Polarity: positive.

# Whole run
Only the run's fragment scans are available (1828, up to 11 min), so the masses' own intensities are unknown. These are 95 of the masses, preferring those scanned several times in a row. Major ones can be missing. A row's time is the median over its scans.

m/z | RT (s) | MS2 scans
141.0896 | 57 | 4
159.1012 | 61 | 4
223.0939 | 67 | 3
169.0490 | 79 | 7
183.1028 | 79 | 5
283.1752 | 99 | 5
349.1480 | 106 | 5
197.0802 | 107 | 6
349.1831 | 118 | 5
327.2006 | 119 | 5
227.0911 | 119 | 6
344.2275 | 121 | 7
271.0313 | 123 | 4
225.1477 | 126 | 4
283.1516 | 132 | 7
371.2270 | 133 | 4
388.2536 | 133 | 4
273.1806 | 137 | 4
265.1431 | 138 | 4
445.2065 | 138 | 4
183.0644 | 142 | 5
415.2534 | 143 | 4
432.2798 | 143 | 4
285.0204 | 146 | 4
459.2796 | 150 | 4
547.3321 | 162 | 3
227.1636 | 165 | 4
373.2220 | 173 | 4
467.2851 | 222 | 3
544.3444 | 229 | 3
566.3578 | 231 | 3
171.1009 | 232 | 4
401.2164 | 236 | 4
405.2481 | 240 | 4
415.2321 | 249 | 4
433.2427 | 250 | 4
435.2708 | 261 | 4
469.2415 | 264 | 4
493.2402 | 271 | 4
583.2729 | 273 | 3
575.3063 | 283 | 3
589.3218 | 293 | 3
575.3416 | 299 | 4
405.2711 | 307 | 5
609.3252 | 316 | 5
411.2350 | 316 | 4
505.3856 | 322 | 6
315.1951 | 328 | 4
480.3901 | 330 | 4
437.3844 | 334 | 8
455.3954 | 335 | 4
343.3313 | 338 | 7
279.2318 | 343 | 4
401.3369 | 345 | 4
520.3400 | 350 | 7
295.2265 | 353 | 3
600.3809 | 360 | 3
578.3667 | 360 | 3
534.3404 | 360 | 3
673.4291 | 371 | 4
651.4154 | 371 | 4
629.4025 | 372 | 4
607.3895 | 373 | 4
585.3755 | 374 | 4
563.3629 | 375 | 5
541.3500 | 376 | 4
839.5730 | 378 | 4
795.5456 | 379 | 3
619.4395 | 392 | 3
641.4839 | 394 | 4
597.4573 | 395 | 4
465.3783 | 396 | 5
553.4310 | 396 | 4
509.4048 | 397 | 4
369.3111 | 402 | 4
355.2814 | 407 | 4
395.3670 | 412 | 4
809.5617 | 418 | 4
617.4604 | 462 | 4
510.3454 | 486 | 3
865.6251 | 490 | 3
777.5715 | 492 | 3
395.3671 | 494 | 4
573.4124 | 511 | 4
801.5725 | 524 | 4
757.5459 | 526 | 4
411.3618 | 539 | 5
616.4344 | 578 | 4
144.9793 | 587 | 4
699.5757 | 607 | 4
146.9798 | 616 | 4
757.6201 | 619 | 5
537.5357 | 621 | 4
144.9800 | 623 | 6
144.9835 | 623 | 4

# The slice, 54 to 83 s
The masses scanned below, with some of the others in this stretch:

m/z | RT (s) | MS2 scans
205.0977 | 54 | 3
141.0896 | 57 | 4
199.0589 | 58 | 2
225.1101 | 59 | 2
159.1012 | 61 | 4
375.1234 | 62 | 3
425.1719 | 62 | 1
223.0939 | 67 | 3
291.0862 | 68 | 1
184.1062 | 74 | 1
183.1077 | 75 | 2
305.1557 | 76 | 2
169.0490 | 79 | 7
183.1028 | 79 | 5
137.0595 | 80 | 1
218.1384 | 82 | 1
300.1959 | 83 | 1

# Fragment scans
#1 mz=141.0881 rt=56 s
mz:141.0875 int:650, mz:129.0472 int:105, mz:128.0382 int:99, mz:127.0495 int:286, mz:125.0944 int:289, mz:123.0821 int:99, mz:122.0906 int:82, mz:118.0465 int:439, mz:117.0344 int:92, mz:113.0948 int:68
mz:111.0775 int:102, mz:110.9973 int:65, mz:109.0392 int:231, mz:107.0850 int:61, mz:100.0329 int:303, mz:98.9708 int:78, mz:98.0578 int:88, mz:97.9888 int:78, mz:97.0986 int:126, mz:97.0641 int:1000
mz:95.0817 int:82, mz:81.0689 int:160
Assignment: Precursor loses CH2O to 111.0775, CO2 to 97.0986. By mass alone: 97.0641 C6H9O+, 81.0689 C6H9+.

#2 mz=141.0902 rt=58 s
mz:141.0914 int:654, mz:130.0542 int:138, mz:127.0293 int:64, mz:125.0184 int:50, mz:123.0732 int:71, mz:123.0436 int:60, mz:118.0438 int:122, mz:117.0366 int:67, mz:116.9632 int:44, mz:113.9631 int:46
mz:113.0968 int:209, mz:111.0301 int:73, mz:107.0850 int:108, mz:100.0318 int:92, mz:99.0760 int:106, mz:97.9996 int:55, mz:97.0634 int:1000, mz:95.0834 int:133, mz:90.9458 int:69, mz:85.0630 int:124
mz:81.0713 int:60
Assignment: Composition C8H13O2+; not identified further. This scan alone may not settle the call. Estimated probability 0.94.
Fragment ions:
- m/z 97.0634 C6H9O+ (C2H4O lost)
- m/z 141.0914 C8H13O2+ precursor

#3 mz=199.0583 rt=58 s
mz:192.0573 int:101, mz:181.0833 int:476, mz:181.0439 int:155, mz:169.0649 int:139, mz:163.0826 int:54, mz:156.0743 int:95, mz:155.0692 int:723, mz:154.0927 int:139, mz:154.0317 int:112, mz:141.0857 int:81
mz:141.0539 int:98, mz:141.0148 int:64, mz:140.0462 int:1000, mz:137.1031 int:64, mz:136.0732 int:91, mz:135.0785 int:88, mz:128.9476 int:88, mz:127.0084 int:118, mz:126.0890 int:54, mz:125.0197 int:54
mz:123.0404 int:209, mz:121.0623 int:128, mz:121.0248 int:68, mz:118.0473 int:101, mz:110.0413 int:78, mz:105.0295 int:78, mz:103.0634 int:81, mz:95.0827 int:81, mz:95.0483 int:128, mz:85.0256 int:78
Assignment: By mass alone: 155.0692 C8H11O3+, 141.0539 C7H9O3+, 95.0483 C6H7O+.

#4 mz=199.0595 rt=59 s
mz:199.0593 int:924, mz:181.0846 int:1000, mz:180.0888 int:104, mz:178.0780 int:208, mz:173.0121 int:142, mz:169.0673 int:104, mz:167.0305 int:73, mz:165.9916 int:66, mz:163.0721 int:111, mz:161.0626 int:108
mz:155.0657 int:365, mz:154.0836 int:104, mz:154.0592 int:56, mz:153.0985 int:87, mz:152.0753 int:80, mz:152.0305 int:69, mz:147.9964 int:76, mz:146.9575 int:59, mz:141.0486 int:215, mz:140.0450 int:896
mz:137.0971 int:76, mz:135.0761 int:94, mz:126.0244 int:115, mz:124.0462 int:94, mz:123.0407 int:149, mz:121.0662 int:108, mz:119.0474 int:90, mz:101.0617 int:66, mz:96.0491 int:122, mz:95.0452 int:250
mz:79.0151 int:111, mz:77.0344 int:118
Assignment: Best ion formula, uncertain: C9H11O5+. Much of the strong signal is not assigned to this ion.

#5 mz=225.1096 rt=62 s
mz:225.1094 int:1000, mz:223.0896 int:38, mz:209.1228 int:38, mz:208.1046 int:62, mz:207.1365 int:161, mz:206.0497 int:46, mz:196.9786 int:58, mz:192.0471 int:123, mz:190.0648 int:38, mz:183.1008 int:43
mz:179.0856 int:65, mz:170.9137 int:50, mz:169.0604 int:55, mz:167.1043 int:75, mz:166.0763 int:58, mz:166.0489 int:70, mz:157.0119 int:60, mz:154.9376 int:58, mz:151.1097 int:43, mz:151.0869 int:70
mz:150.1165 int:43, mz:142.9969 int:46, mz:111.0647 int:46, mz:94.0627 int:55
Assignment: Best ion formula, uncertain: C10H18NaO4+. This scan alone may not settle the call.

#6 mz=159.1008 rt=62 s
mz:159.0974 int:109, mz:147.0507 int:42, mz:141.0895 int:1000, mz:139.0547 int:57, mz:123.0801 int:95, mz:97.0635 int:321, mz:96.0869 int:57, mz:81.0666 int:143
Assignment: C8H15O3+; most likely C8H14O3 as [M+H]+. No structure assigned. This scan alone may not settle the call. Estimated probability 0.76.
Fragment ions:
- m/z 97.0635 C6H9O+ (C2H6O2 lost)
- m/z 123.0801 C8H11O+ (2 H2O lost)
- m/z 141.0895 C8H13O2+ (H2O lost)

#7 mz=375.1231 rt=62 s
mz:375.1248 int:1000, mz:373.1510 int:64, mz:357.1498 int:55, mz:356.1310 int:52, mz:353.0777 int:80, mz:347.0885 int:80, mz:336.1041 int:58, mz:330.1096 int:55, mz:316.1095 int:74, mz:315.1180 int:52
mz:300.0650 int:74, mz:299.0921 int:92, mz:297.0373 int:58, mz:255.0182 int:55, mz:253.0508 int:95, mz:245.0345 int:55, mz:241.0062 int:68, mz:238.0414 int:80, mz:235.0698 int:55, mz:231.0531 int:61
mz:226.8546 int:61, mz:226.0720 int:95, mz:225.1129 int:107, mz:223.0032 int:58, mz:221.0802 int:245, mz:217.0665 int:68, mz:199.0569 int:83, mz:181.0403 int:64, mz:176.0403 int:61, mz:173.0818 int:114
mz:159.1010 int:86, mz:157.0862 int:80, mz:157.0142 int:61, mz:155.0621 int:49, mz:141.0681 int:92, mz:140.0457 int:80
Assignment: Precursor loses C2H4 to 347.0885. By mass alone: 159.1010 C8H15O3+, 141.0681 C11H9+.

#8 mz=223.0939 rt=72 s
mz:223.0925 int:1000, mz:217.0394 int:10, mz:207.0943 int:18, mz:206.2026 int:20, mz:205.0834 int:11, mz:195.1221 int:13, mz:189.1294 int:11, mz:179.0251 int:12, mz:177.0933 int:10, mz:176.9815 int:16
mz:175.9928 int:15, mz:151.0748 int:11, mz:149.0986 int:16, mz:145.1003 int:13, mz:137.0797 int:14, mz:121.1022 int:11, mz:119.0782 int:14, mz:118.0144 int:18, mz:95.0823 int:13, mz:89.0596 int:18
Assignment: Best ion formula, uncertain: C10H16NaO4+. This scan alone may not settle the call.

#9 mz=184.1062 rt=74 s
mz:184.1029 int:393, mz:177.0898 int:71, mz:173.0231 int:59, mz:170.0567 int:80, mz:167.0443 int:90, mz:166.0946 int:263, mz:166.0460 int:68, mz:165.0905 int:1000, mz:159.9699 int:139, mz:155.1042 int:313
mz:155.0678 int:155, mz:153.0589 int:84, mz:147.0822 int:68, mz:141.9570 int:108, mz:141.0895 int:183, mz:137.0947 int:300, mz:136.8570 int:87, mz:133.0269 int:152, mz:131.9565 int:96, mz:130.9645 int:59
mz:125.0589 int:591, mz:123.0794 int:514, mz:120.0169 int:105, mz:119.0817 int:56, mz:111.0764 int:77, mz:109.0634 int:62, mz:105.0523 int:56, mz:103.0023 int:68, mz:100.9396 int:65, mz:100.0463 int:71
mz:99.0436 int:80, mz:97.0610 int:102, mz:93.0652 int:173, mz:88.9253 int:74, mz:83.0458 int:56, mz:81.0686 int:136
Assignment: By mass alone: 125.0589 C7H9O2+, 99.0436 C5H7O2+, 81.0686 C6H9+.

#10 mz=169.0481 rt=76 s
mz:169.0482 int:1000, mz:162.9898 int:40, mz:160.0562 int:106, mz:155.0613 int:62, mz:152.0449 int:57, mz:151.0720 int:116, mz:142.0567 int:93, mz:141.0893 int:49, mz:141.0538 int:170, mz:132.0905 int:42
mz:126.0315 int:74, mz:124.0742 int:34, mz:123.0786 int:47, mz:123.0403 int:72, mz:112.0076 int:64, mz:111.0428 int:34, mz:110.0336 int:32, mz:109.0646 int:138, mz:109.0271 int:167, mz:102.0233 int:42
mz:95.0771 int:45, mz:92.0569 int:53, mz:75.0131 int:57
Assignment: Precursor loses C2H4O2 to 109.0271. By mass alone: 141.0538 C7H9O3+, 110.0336 C4H4N3O+, 109.0646 C7H9O+.

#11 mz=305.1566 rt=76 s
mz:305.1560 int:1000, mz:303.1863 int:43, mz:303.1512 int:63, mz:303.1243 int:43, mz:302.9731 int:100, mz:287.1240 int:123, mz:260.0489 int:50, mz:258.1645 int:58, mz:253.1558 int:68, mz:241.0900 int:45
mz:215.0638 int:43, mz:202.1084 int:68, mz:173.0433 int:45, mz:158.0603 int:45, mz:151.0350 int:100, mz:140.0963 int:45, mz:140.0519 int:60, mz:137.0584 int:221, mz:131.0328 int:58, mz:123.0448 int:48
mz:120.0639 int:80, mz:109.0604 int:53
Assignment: Composition C12H26NaO7+; not identified further. Another ion of the same compound would help confirm this.

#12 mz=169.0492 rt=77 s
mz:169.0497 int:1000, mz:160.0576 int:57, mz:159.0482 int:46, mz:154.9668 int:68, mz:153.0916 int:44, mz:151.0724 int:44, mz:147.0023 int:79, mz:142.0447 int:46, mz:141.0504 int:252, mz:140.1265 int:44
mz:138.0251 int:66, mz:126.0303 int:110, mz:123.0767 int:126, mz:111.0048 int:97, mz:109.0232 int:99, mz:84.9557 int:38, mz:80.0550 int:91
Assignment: Best ion formula, uncertain: C8H9O4+.

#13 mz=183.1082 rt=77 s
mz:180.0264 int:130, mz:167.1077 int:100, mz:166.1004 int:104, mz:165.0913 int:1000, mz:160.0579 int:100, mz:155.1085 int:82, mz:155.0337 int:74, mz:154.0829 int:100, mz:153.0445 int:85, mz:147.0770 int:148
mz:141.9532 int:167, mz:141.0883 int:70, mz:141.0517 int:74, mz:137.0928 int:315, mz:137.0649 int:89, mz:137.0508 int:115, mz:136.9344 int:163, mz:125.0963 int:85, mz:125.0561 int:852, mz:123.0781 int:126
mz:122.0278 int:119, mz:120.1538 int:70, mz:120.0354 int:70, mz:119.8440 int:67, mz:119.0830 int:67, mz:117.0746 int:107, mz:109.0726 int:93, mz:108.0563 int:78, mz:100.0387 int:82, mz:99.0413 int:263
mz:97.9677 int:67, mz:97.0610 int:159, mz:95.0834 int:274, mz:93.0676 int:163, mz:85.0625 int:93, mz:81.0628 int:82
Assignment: Unassigned.

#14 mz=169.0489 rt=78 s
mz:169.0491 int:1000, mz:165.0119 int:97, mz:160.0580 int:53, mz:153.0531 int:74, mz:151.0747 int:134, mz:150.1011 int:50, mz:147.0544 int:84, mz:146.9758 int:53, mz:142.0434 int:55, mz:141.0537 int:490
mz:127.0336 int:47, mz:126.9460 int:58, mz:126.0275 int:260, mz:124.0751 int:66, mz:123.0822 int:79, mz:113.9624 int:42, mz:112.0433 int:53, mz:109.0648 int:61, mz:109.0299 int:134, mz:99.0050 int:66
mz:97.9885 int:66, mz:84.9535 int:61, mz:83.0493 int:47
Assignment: Best ion formula, uncertain: C8H9O4+.

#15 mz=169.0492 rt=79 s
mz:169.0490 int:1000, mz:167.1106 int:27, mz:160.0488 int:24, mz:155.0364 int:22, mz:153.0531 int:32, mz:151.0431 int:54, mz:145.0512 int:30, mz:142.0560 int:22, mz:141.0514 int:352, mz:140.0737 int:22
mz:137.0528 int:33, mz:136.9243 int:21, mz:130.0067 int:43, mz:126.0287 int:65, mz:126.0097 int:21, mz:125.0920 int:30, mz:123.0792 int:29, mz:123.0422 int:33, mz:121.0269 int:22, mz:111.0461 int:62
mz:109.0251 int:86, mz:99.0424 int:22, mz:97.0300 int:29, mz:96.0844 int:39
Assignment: C8H9O4+; most likely C8H8O4 as [M+H]+. No structure assigned.

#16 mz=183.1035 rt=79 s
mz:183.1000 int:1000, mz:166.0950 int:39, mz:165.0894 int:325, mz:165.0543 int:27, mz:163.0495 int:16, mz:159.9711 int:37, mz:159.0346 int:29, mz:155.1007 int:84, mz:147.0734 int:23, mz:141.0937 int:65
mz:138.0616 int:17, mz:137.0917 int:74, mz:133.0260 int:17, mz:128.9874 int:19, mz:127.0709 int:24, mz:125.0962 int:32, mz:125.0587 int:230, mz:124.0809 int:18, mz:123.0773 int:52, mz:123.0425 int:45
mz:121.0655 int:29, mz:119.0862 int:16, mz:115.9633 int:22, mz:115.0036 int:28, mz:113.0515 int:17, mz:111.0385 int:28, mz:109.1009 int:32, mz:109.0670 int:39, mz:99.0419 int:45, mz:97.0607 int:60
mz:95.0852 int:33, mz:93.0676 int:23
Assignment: Unassigned.

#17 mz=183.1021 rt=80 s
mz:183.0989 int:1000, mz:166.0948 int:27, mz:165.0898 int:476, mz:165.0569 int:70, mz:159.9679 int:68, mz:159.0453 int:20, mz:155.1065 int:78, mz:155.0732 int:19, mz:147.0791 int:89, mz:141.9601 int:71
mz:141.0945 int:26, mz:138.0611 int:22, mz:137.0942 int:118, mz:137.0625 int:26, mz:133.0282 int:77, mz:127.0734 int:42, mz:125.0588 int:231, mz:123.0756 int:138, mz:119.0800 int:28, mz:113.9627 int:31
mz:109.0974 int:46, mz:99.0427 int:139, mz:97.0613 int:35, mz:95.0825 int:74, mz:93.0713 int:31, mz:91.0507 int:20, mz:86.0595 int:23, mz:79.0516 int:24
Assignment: Composition C10H15O3+; not identified further. This scan alone may not settle the call. Estimated probability 0.97.
Fragment ions:
- m/z 99.0427 C5H7O2+ (C5H8O lost)
- m/z 125.0588 C7H9O2+ (C3H6O lost)
- m/z 137.0942 C9H13O+ (CH2O2 lost)
- m/z 147.0791 C10H11O+ (2 H2O lost)
- m/z 155.1065 C9H15O2+ (CO lost)
- m/z 165.0898 C10H13O2+ (H2O lost)
- m/z 183.0989 C10H15O3+ precursor

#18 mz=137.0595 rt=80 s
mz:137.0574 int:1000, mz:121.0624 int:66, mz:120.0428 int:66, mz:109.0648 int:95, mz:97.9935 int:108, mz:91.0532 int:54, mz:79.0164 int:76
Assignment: C8H9O2+; most likely C8H8O2 as [M+H]+. No structure assigned.

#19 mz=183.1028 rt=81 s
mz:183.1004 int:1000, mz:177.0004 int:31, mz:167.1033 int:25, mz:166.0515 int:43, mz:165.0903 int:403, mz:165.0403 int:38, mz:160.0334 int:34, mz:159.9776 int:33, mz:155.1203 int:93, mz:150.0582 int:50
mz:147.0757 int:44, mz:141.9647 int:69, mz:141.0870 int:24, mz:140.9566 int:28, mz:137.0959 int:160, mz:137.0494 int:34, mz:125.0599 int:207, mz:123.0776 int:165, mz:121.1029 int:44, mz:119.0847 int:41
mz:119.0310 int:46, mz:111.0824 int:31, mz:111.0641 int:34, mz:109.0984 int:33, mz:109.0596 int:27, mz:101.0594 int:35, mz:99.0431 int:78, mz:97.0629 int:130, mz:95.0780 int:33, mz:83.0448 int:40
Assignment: Precursor loses H2O to 165.0903, CH2O2 to 137.0959. By mass alone: 165.0903 C10H13O2+, 119.0847 C9H11+, 101.0594 C5H9O2+.

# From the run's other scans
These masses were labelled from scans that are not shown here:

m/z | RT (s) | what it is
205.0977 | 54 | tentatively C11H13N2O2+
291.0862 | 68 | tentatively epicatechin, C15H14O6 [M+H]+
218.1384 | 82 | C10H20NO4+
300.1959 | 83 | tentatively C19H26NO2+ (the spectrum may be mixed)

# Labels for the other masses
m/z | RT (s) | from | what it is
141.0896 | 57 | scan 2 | probably C8H13O2+
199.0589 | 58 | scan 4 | tentatively C9H11O5+ (the spectrum may be mixed)
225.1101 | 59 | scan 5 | tentatively C10H18NaO4+
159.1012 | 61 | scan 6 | probably C8H14O3 [M+H]+
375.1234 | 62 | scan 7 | unknown
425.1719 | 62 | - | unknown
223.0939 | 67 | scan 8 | tentatively C10H16NaO4+
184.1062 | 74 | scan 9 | unknown
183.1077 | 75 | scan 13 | unknown
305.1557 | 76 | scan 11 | probably C12H26NaO7+
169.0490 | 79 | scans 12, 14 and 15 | probably C8H8O4 [M+H]+
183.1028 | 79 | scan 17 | probably C10H15O3+
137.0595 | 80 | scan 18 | probably C8H8O2 [M+H]+